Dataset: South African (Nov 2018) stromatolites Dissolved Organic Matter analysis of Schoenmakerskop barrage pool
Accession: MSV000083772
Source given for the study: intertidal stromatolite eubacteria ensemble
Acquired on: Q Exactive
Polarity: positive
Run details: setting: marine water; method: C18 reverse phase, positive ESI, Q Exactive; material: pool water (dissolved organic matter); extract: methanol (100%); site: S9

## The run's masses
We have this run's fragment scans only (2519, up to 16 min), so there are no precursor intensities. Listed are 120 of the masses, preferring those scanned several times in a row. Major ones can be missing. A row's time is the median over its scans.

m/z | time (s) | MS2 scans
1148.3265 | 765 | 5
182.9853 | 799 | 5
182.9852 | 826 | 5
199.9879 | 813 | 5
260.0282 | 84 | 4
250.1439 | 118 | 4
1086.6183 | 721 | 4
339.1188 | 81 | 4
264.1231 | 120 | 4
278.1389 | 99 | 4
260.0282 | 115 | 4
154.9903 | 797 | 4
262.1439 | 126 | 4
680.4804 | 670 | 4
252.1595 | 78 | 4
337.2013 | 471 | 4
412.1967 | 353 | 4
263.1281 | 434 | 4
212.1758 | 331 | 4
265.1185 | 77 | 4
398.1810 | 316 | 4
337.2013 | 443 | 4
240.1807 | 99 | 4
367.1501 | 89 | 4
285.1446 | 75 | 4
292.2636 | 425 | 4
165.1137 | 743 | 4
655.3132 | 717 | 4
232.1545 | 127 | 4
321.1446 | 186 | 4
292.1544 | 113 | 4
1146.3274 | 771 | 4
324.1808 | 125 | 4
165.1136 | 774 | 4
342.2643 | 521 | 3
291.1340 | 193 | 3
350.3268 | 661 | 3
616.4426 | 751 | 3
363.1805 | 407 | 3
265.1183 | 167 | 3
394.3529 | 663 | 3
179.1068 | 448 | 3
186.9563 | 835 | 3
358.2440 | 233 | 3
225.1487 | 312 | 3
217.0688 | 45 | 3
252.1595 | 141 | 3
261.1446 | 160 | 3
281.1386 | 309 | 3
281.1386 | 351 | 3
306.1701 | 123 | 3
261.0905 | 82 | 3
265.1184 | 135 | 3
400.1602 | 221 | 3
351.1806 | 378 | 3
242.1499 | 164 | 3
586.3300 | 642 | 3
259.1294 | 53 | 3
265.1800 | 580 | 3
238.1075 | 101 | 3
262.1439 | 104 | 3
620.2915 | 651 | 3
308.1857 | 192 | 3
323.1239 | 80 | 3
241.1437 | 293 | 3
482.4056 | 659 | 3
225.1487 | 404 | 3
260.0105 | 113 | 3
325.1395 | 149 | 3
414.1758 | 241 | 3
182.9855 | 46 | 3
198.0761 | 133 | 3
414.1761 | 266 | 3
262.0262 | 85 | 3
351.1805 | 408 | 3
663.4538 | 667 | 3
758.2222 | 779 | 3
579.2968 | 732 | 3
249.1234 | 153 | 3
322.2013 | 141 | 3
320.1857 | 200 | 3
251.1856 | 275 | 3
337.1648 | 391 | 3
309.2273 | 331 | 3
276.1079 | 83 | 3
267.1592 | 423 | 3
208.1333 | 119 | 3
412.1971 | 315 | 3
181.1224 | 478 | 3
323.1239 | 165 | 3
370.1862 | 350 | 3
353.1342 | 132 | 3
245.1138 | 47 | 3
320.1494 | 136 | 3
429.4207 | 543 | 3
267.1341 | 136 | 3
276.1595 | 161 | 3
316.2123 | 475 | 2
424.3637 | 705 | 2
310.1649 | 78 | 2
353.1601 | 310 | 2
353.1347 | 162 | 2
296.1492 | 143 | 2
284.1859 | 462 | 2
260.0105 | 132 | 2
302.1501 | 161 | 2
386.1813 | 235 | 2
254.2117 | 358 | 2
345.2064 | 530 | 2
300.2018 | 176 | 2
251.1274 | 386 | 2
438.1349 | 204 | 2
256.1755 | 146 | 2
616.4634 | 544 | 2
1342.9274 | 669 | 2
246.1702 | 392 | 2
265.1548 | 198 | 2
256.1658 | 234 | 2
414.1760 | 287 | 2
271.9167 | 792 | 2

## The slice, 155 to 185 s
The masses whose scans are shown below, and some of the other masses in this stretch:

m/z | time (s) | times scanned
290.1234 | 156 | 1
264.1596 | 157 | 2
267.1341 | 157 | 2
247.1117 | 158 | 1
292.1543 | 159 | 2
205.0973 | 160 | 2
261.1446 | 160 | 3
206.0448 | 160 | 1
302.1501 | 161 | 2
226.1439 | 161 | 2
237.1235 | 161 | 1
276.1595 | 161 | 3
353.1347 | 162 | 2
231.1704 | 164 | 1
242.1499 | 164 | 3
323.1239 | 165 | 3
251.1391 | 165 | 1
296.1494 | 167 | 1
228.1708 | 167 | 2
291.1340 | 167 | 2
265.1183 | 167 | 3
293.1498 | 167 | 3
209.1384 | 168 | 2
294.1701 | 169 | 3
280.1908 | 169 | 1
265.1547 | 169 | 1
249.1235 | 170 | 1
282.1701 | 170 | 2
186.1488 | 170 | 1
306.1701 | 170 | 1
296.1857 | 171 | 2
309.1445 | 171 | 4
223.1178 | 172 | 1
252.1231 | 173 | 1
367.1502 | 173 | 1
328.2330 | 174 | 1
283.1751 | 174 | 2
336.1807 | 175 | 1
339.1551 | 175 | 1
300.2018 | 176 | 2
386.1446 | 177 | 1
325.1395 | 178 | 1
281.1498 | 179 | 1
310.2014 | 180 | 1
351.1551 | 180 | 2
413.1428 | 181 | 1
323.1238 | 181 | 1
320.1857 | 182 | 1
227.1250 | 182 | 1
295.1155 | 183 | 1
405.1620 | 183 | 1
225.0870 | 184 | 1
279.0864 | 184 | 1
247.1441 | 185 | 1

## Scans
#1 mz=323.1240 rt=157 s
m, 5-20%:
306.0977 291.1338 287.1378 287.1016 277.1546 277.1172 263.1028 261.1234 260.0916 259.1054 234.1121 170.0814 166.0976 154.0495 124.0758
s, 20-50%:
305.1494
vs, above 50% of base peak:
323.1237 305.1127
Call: Composition C15H19N2O6+; not identified further.
Peaks: 124.0758 C7H10NO+ | 154.0495 C7H8NO3+ | 170.0814 C8H12NO3+ | 234.1121 C13H16NO3+ | 259.1054 C11H17NO6+• | 260.0916 C14H14NO4+ | 261.1234 C14H17N2O3+ | 263.1028 C13H15N2O4+ | 305.1127 C15H17N2O5+ | 306.0977 C15H16NO6+ | 323.1237 C15H19N2O6+ precursor

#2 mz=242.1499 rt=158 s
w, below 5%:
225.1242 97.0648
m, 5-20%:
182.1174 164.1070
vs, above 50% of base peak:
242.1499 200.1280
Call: C11H20N3O3+; most likely C11H19N3O3 as [M+H]+. No structure assigned.
Candidates for C11H19N3O3 [M+H]+, with the chance of each: CC1(O)CC2CNC(=N)NC2(C)C(=O)CC1O (11%) | CC12CC3CNC(=N)NC3(C)C(O)(CC1O)O2 (9%) | none of these (80%)
Peaks: 97.0648 C6H9O+ | 164.1070 C10H14NO+ | 182.1174 C10H16NO2+ | 200.1280 C10H18NO3+ | 225.1242 C11H17N2O3+ | 242.1499 C11H20N3O3+ precursor

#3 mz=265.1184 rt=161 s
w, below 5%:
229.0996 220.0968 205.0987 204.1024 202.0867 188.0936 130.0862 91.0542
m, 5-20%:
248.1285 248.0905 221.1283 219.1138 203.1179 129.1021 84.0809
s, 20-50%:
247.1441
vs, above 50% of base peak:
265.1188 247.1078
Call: Composition C13H17N2O4+; not identified further.
Peaks: 84.0809 C5H10N+ | 91.0542 C7H7+ | 129.1021 C6H13N2O+ | 130.0862 C6H12NO2+ | 202.0867 C12H12NO2+ | 203.1179 C12H15N2O+ | 204.1024 C12H14NO2+ | 220.0968 C12H14NO3+ | 221.1283 C12H17N2O2+ | 247.1078 C13H15N2O3+ | 265.1188 C13H17N2O4+ precursor

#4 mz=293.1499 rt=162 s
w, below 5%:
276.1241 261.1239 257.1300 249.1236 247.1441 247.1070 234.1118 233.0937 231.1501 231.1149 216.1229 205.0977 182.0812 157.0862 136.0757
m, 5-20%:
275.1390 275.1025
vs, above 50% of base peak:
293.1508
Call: Composition C15H21N2O4+; not identified further.
Peaks: 136.0757 C8H10NO+ | 157.0862 C8H13O3+ | 182.0812 C9H12NO3+ | 205.0977 C11H13N2O2+ | 216.1229 C10H18NO4+ | 231.1501 C14H19N2O+ | 234.1118 C13H16NO3+ | 247.1070 C13H15N2O3+ | 247.1441 C14H19N2O2+ | 249.1236 C13H17N2O3+ | 261.1239 C14H17N2O3+ | 275.1390 C15H19N2O3+ | 293.1508 C15H21N2O4+ precursor

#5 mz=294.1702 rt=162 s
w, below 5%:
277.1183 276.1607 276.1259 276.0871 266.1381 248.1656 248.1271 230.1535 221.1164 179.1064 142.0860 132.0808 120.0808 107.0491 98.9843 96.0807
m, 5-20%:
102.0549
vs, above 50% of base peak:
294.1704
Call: Composition C16H24NO4+; not identified further.
Peaks: 96.0807 C6H10N+ | 102.0549 C4H8NO2+ | 107.0491 C7H7O+ | 120.0808 C8H10N+ | 132.0808 C9H10N+ | 142.0860 C7H12NO2+ | 179.1064 C11H15O2+ | 221.1164 C13H17O3+ | 230.1535 C15H20NO+ | 266.1381 C14H20NO4+ | 294.1704 C16H24NO4+ precursor

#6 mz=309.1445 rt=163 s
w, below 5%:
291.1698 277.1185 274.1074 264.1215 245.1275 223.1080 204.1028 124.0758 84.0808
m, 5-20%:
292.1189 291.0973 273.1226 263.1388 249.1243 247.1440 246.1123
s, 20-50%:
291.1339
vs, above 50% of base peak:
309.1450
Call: Composition C15H21N2O5+; not identified further.
Peaks: 84.0808 C5H10N+ | 124.0758 C7H10NO+ | 204.1028 C12H14NO2+ | 223.1080 C11H15N2O3+ | 245.1275 C14H17N2O2+ | 246.1123 C14H16NO3+ | 247.1440 C14H19N2O2+ | 249.1243 C13H17N2O3+ | 263.1388 C14H19N2O3+ | 273.1226 C15H17N2O3+ | 274.1074 C15H16NO4+ | 277.1185 C14H17N2O4+ | 291.1339 C15H19N2O4+ | 292.1189 C15H18NO5+ | 309.1450 C15H21N2O5+ precursor

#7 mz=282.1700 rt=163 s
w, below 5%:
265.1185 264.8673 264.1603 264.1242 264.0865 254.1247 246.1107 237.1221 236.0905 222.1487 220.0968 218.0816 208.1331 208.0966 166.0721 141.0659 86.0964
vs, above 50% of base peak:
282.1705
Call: Composition C15H24NO4+; not identified further.

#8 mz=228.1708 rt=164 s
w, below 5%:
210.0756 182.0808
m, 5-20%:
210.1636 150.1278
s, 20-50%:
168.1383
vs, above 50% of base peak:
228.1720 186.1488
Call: Best ion formula, uncertain: C11H22N3O2+.
Peaks: 150.1278 C10H16N+ | 168.1383 C10H18NO+ | 186.1488 C10H20NO2+ | 228.1720 C11H22N3O2+ precursor

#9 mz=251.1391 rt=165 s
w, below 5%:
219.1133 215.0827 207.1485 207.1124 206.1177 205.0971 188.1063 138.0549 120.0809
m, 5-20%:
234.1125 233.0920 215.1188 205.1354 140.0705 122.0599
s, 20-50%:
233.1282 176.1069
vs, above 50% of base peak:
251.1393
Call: C13H19N2O3+; most likely C13H18N2O3 as [M+H]+. No structure assigned.
Candidates for C13H18N2O3 [M+H]+, with the chance of each: Cladosin C (major tautomer), CC(C)=C1NC(=O)C(C(=N)C=CCC(C)O)=C1O (13%) | none of these (87%)
Peaks: 120.0809 C8H10N+ | 122.0599 C7H8NO+ | 138.0549 C7H8NO2+ | 140.0705 C7H10NO2+ | 176.1069 C11H14NO+ | 188.1063 C12H14NO+ | 205.0971 C11H13N2O2+ | 206.1177 C12H16NO2+ | 207.1124 C11H15N2O2+ | 207.1485 C12H19N2O+ | 215.1188 C13H15N2O+ | 219.1133 C12H15N2O2+ | 233.1282 C13H17N2O2+ | 234.1125 C13H16NO3+ | 251.1393 C13H19N2O3+ precursor

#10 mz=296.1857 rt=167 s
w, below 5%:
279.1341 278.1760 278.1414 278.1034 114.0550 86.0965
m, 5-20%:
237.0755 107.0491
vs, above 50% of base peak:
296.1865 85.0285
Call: Best ion formula, uncertain: C16H26NO4+.
Peaks: 85.0285 C4H5O2+ | 86.0965 C5H12N+ | 107.0491 C7H7O+ | 114.0550 C5H8NO2+ | 278.1760 C16H24NO3+ | 296.1865 C16H26NO4+ precursor

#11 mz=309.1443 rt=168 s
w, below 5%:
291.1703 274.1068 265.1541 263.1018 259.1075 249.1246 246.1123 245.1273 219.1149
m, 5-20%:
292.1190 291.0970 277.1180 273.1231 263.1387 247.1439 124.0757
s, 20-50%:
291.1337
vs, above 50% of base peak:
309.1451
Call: Composition C15H21N2O5+; not identified further.
Peaks: 124.0757 C7H10NO+ | 246.1123 C14H16NO3+ | 247.1439 C14H19N2O2+ | 259.1075 C14H15N2O3+ | 263.1018 C13H15N2O4+ | 263.1387 C14H19N2O3+ | 265.1541 C14H21N2O3+ | 273.1231 C15H17N2O3+ | 274.1068 C15H16NO4+ | 277.1180 C14H17N2O4+ | 291.1337 C15H19N2O4+ | 309.1451 C15H21N2O5+ precursor

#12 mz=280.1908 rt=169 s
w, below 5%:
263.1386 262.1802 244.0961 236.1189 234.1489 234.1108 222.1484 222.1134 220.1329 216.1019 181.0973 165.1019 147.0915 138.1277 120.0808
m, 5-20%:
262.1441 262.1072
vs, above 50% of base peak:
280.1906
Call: Best ion formula, uncertain: C16H26NO3+. This spectrum alone may not be enough to confirm it.

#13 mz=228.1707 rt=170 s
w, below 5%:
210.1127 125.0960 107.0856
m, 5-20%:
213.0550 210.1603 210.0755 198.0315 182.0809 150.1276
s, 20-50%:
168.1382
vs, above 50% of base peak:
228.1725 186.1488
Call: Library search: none. Formula candidates: C11H22N3O2+, score 0.86. If C11H22N3O2+: fragment formulas: 210.1603 C11H20N3O+, 186.1488 C10H20NO2+, 168.1382 C10H18NO+, 150.1276 C10H16N+, 125.0960 C8H13O+, 107.0856 C8H11+.

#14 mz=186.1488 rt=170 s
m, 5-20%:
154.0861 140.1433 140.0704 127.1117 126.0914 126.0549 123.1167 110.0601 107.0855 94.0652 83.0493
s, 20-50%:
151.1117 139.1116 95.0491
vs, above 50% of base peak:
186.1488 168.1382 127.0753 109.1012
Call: Composition C10H20NO2+; not identified further.
Peaks: 83.0493 C5H7O+ | 94.0652 C6H8N+ | 95.0491 C6H7O+ | 107.0855 C8H11+ | 109.1012 C8H13+ | 123.1167 C9H15+ | 126.0914 C7H12NO+ | 127.0753 C7H11O2+ | 127.1117 C8H15O+ | 139.1116 C9H15O+ | 140.1433 C9H18N+ | 151.1117 C10H15O+ | 168.1382 C10H18NO+ | 186.1488 C10H20NO2+ precursor

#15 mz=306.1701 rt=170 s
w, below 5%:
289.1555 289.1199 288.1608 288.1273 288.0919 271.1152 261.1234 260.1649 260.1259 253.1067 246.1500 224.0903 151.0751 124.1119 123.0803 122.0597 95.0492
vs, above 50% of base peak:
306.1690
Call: C17H24NO4+; most likely C17H23NO4 as [M+H]+. No structure assigned.
Peaks: 95.0492 C6H7O+ | 122.0597 C7H8NO+ | 123.0803 C8H11O+ | 124.1119 C8H14N+ | 151.0751 C9H11O2+ | 260.1649 C16H22NO2+ | 306.1690 C17H24NO4+ precursor

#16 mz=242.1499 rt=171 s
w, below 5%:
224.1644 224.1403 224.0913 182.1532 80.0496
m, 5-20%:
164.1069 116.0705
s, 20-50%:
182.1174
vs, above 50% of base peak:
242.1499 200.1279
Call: C11H20N3O3+; most likely C11H19N3O3 as [M+H]+. No structure assigned.
Candidates for C11H19N3O3 [M+H]+, with the chance of each: CC1(O)CC2CNC(=N)NC2(C)C(=O)CC1O (11%) | CC12CC3CNC(=N)NC3(C)C(O)(CC1O)O2 (9%) | none of these (80%)
Peaks: 80.0496 C5H6N+ | 116.0705 C5H10NO2+ | 164.1069 C10H14NO+ | 182.1174 C10H16NO2+ | 200.1279 C10H18NO3+ | 224.1403 C11H18N3O2+ | 242.1499 C11H20N3O3+ precursor

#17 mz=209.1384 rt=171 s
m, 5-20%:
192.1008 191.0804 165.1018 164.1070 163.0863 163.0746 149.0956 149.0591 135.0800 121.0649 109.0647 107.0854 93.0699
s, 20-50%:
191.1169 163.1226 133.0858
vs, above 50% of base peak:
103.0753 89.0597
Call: C9H21O5+; most likely C9H20O5 as [M+H]+. No structure assigned.
Candidates for C9H20O5 [M+H]+, with the chance of each: COCCOCCOCCOCCO (44%) | none of these (56%)
Peaks: 89.0597 C4H9O2+ | 93.0699 C7H9+ | 103.0753 C5H11O2+ | 107.0854 C8H11+ | 109.0647 C7H9O+ | 121.0649 C8H9O+ | 133.0858 C6H13O3+

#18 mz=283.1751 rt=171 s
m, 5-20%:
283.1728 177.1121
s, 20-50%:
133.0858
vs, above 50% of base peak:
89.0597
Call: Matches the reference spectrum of Hexaethylene glycol. Formula C12H26O7, ion [M+H]+, structure OCCOCCOCCOCCOCCOCCO. Compound class: Organic oxygen compounds > Organooxygen compounds.
Peaks: 89.0597 C4H9O2+ from *CCOCCO | 133.0858 C6H13O3+ from *CCOCCOCCO | 177.1121 C8H17O4+ from *CCOCCOCCOCCO | 283.1728 C12H27O7+ precursor

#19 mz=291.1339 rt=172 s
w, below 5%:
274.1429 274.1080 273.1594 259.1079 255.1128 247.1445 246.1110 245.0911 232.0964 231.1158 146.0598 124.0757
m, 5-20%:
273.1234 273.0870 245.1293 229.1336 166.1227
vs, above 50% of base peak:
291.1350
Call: Composition C15H19N2O4+; not identified further.
Peaks: 124.0757 C7H10NO+ | 146.0598 C9H8NO+ | 166.1227 C10H16NO+ | 229.1336 C14H17N2O+ | 232.0964 C13H14NO3+ | 245.0911 C13H13N2O3+ | 245.1293 C14H17N2O2+ | 247.1445 C14H19N2O2+ | 255.1128 C15H15N2O2+ | 259.1079 C14H15N2O3+ | 273.1234 C15H17N2O3+ | 274.1080 C15H16NO4+ | 291.1350 C15H19N2O4+ precursor

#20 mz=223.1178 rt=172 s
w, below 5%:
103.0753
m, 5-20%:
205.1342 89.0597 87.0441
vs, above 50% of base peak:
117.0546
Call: C9H19O6+; most likely C9H18O6 as [M+H]+. No structure assigned. Class: Carboxylic acids and derivatives.
Candidates for C9H18O6 [M+H]+, with the chance of each: methyl 2-[2-[2-(2-hydroxyethoxy)ethoxy]ethoxy]acetate, COC(=O)COCCOCCOCCO (22%) | 2-[2-(2-hydroxyethoxy)ethoxy]ethyl 2-methoxyacetate, COCC(=O)OCCOCCOCCO (12%) | none of these (66%)
Peaks: 87.0441 C4H7O2+ | 89.0597 C4H9O2+ | 103.0753 C5H11O2+ | 117.0546 C5H9O3+

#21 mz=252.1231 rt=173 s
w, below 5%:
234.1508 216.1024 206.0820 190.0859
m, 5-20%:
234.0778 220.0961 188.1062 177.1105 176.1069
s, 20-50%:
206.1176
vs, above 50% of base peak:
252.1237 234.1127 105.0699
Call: C13H18NO4+; most likely C13H17NO4 as [M+H]+. No structure assigned. Class: Carboxylic acids and derivatives.
Candidates for C13H17NO4 [M+H]+, with the chance of each: 2-(2-phenylethylamino)pentanedioic acid, O=C(O)CCC(NCCc1ccccc1)C(=O)O (in silico) (10%) | none of these (90%)
Peaks: 105.0699 C8H9+ | 176.1069 C11H14NO+ | 188.1062 C12H14NO+ | 190.0859 C11H12NO2+ | 206.0820 C11H12NO3+ | 206.1176 C12H16NO2+ | 216.1024 C13H14NO2+ | 220.0961 C12H14NO3+ | 234.1127 C13H16NO3+ | 252.1237 C13H18NO4+ precursor

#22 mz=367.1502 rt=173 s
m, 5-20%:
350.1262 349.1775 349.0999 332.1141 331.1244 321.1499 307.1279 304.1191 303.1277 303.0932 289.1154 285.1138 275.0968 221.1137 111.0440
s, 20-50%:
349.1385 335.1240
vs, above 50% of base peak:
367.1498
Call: Best ion formula, uncertain: C17H23N2O7+. This ion alone may not settle the call.
Peaks: 111.0440 C6H7O2+ | 221.1137 C8H17N2O5+ | 289.1154 C12H19NO7+• | 307.1279 C15H19N2O5+ | 335.1240 C16H19N2O6+ | 349.1385 C17H21N2O6+ | 367.1498 C17H23N2O7+ precursor

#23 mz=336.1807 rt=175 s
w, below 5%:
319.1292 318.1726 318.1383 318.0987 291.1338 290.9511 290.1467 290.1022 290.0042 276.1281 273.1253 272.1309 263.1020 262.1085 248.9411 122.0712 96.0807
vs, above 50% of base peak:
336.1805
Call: Best ion formula, uncertain: C18H26NO5+. This spectrum alone may not be enough to confirm it.

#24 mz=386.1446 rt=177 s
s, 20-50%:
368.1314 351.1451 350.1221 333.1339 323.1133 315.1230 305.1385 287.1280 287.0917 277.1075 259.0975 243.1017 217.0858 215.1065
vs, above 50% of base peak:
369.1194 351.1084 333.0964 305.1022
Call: C17H24NO9+; most likely C17H20O9 as [M+NH4]+. No structure assigned.
Peaks: 215.1065 C14H15O2+ | 217.0858 C13H13O3+ | 243.1017 C15H15O3+ | 277.1075 C15H17O5+ | 287.0917 C16H15O5+ | 305.1022 C16H17O6+ | 323.1133 C16H19O7+ | 333.0964 C17H17O7+ | 351.1084 C17H19O8+

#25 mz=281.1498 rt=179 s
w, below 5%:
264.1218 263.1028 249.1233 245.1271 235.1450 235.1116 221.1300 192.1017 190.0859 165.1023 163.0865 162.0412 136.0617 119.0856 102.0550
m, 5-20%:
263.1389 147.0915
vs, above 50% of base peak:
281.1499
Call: Composition C14H21N2O4+; not identified further.
Peaks: 102.0550 C4H8NO2+ | 119.0856 C9H11+ | 147.0915 C9H11N2+ | 163.0865 C9H11N2O+ | 165.1023 C9H13N2O+ | 190.0859 C11H12NO2+ | 192.1017 C11H14NO2+ | 235.1450 C13H19N2O2+ | 249.1233 C13H17N2O3+ | 263.1389 C14H19N2O3+ | 281.1499 C14H21N2O4+ precursor

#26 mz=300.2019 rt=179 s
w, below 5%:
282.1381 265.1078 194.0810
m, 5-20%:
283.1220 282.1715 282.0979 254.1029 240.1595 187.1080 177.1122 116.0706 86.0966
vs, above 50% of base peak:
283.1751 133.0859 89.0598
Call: Elutes with scan 18, and together they fit one molecule, C12H26O7, as [M+H]+ there and [M+NH4]+ here. Hexaethylene glycol, OCCOCCOCCOCCOCCOCCO; C12H26O7, [M+NH4]+. No standard was run. Class: Organooxygen compounds.
Candidates for C12H26O7 [M+NH4]+, with the chance of each: Hexaethylene glycol, OCCOCCOCCOCCOCCOCCO (92%) | none of these (8%)
Peaks: 89.0598 C4H9O2+ from *CCOCCO | 133.0859 C6H13O3+ from *CCOCCOCCO | 283.1751 C12H27O7+

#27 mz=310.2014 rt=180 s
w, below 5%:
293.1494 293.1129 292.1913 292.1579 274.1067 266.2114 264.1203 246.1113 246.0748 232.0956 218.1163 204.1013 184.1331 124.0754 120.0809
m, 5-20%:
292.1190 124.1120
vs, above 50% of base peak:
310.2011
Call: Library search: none. Formula candidates: C17H28NO4+, score 0.86. The first would be C17H27NO4 as [M+H]+. If C17H28NO4+: peaks explained: 292.1913 C17H26NO3+, 266.2114 C16H28NO2+, 184.1331 C10H18NO2+, 124.1120 C8H14N+, 124.0754 C7H10NO+, 120.0809 C8H10N+. Losses from the precursor: H2O to 292.1913, CO2 to 266.2114.

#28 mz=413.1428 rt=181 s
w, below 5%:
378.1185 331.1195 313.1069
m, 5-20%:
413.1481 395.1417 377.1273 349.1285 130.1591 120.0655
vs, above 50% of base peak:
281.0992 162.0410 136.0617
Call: Likely N6-Threonylcarbamoyladenosine, CC(O)C(NC(=O)Nc1ncnc2c1ncn2C1OC(CO)C(O)C1O)C(=O)O (C15H20N6O8, [M+H]+). Class: Purine nucleosides.
Candidates for C15H20N6O8 [M+H]+, with the chance of each: N6-Threonylcarbamoyladenosine, CC(O)C(NC(=O)Nc1ncnc2c1ncn2C1OC(CO)C(O)C1O)C(=O)O (73%) | none of these (27%)
Peaks: 120.0655 C4H10NO3+ from *NC(C(=O)O)C(C)O | 136.0617 C5H6N5+ protonated adenine | 162.0410 C6H4N5O+ | 281.0992 C10H13N6O4+ from *n1cnc2c(NC(=O)NC(C(=O)O)C(C)O)ncnc21

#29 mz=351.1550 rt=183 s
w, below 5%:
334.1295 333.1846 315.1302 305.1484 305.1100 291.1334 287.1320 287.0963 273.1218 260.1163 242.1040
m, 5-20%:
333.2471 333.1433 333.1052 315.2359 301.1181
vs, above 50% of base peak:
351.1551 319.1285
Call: Best ion formula, uncertain: C17H23N2O6+.
Peaks: 291.1334 C15H19N2O4+ | 301.1181 C16H17N2O4+ | 319.1285 C16H19N2O5+ | 334.1295 C17H20NO6+ | 351.1551 C17H23N2O6+ precursor

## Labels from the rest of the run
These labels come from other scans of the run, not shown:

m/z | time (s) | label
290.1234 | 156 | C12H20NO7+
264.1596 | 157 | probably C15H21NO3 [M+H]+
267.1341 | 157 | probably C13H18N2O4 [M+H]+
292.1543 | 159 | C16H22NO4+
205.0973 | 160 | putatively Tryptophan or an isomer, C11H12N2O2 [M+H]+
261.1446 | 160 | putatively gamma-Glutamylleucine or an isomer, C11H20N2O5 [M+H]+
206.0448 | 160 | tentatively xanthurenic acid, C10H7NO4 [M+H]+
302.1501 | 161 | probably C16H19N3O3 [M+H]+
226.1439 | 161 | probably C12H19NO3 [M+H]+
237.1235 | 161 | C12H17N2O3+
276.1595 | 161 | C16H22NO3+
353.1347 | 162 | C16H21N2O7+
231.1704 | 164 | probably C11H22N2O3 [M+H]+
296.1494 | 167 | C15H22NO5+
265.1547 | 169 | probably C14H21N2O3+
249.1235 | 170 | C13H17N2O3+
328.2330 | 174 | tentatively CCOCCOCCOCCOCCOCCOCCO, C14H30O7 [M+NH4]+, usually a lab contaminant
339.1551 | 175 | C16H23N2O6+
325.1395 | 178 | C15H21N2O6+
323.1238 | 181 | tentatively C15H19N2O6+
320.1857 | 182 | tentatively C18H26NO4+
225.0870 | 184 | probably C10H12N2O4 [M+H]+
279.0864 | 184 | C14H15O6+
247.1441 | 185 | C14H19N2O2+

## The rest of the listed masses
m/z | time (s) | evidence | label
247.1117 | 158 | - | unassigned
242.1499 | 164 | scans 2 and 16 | probably C11H19N3O3 [M+H]+
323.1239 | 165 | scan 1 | C15H19N2O6+
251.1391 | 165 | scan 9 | probably C13H18N2O3 [M+H]+
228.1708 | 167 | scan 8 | tentatively C11H22N3O2+
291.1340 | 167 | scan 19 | C15H19N2O4+
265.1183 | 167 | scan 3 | C13H17N2O4+
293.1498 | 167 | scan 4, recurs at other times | C15H21N2O4+ (perhaps background, or a peak's tail)
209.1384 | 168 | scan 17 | probably C9H20O5 [M+H]+
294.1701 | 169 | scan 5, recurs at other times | C16H24NO4+ (perhaps background, or a peak's tail)
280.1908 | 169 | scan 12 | tentatively C16H26NO3+
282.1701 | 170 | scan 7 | probably C15H24NO4+
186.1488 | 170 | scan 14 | C10H20NO2+
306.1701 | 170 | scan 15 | probably C17H23NO4 [M+H]+
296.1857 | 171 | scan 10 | tentatively C16H26NO4+
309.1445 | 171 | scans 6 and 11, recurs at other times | C15H21N2O5+ (perhaps background, or a peak's tail)
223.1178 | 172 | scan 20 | probably C9H18O6 [M+H]+
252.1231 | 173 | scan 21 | probably C13H17NO4 [M+H]+
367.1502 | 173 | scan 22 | tentatively C17H23N2O7+
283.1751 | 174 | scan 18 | putatively Hexaethylene glycol, C12H26O7 [M+H]+, usually a lab contaminant
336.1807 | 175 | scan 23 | tentatively C18H26NO5+
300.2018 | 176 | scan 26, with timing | probably [M+NH4]+ of the molecule that gives 283.1751 (putatively Hexaethylene glycol), usually a lab contaminant
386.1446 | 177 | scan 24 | probably C17H20O9 [M+NH4]+
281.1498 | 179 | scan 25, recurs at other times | C14H21N2O4+ (perhaps background, or a peak's tail)
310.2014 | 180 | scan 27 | unassigned
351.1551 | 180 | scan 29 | tentatively C17H23N2O6+
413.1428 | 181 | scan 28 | likely N6-Threonylcarbamoyladenosine, C15H20N6O8 [M+H]+
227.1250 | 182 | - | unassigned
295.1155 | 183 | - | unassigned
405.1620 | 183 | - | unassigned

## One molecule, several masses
- At 174 s, 2 masses probably come from one molecule, putatively Hexaethylene glycol (C12H26O7), usually a lab contaminant: 283.1751 [M+H]+ and 300.2018 [M+NH4]+.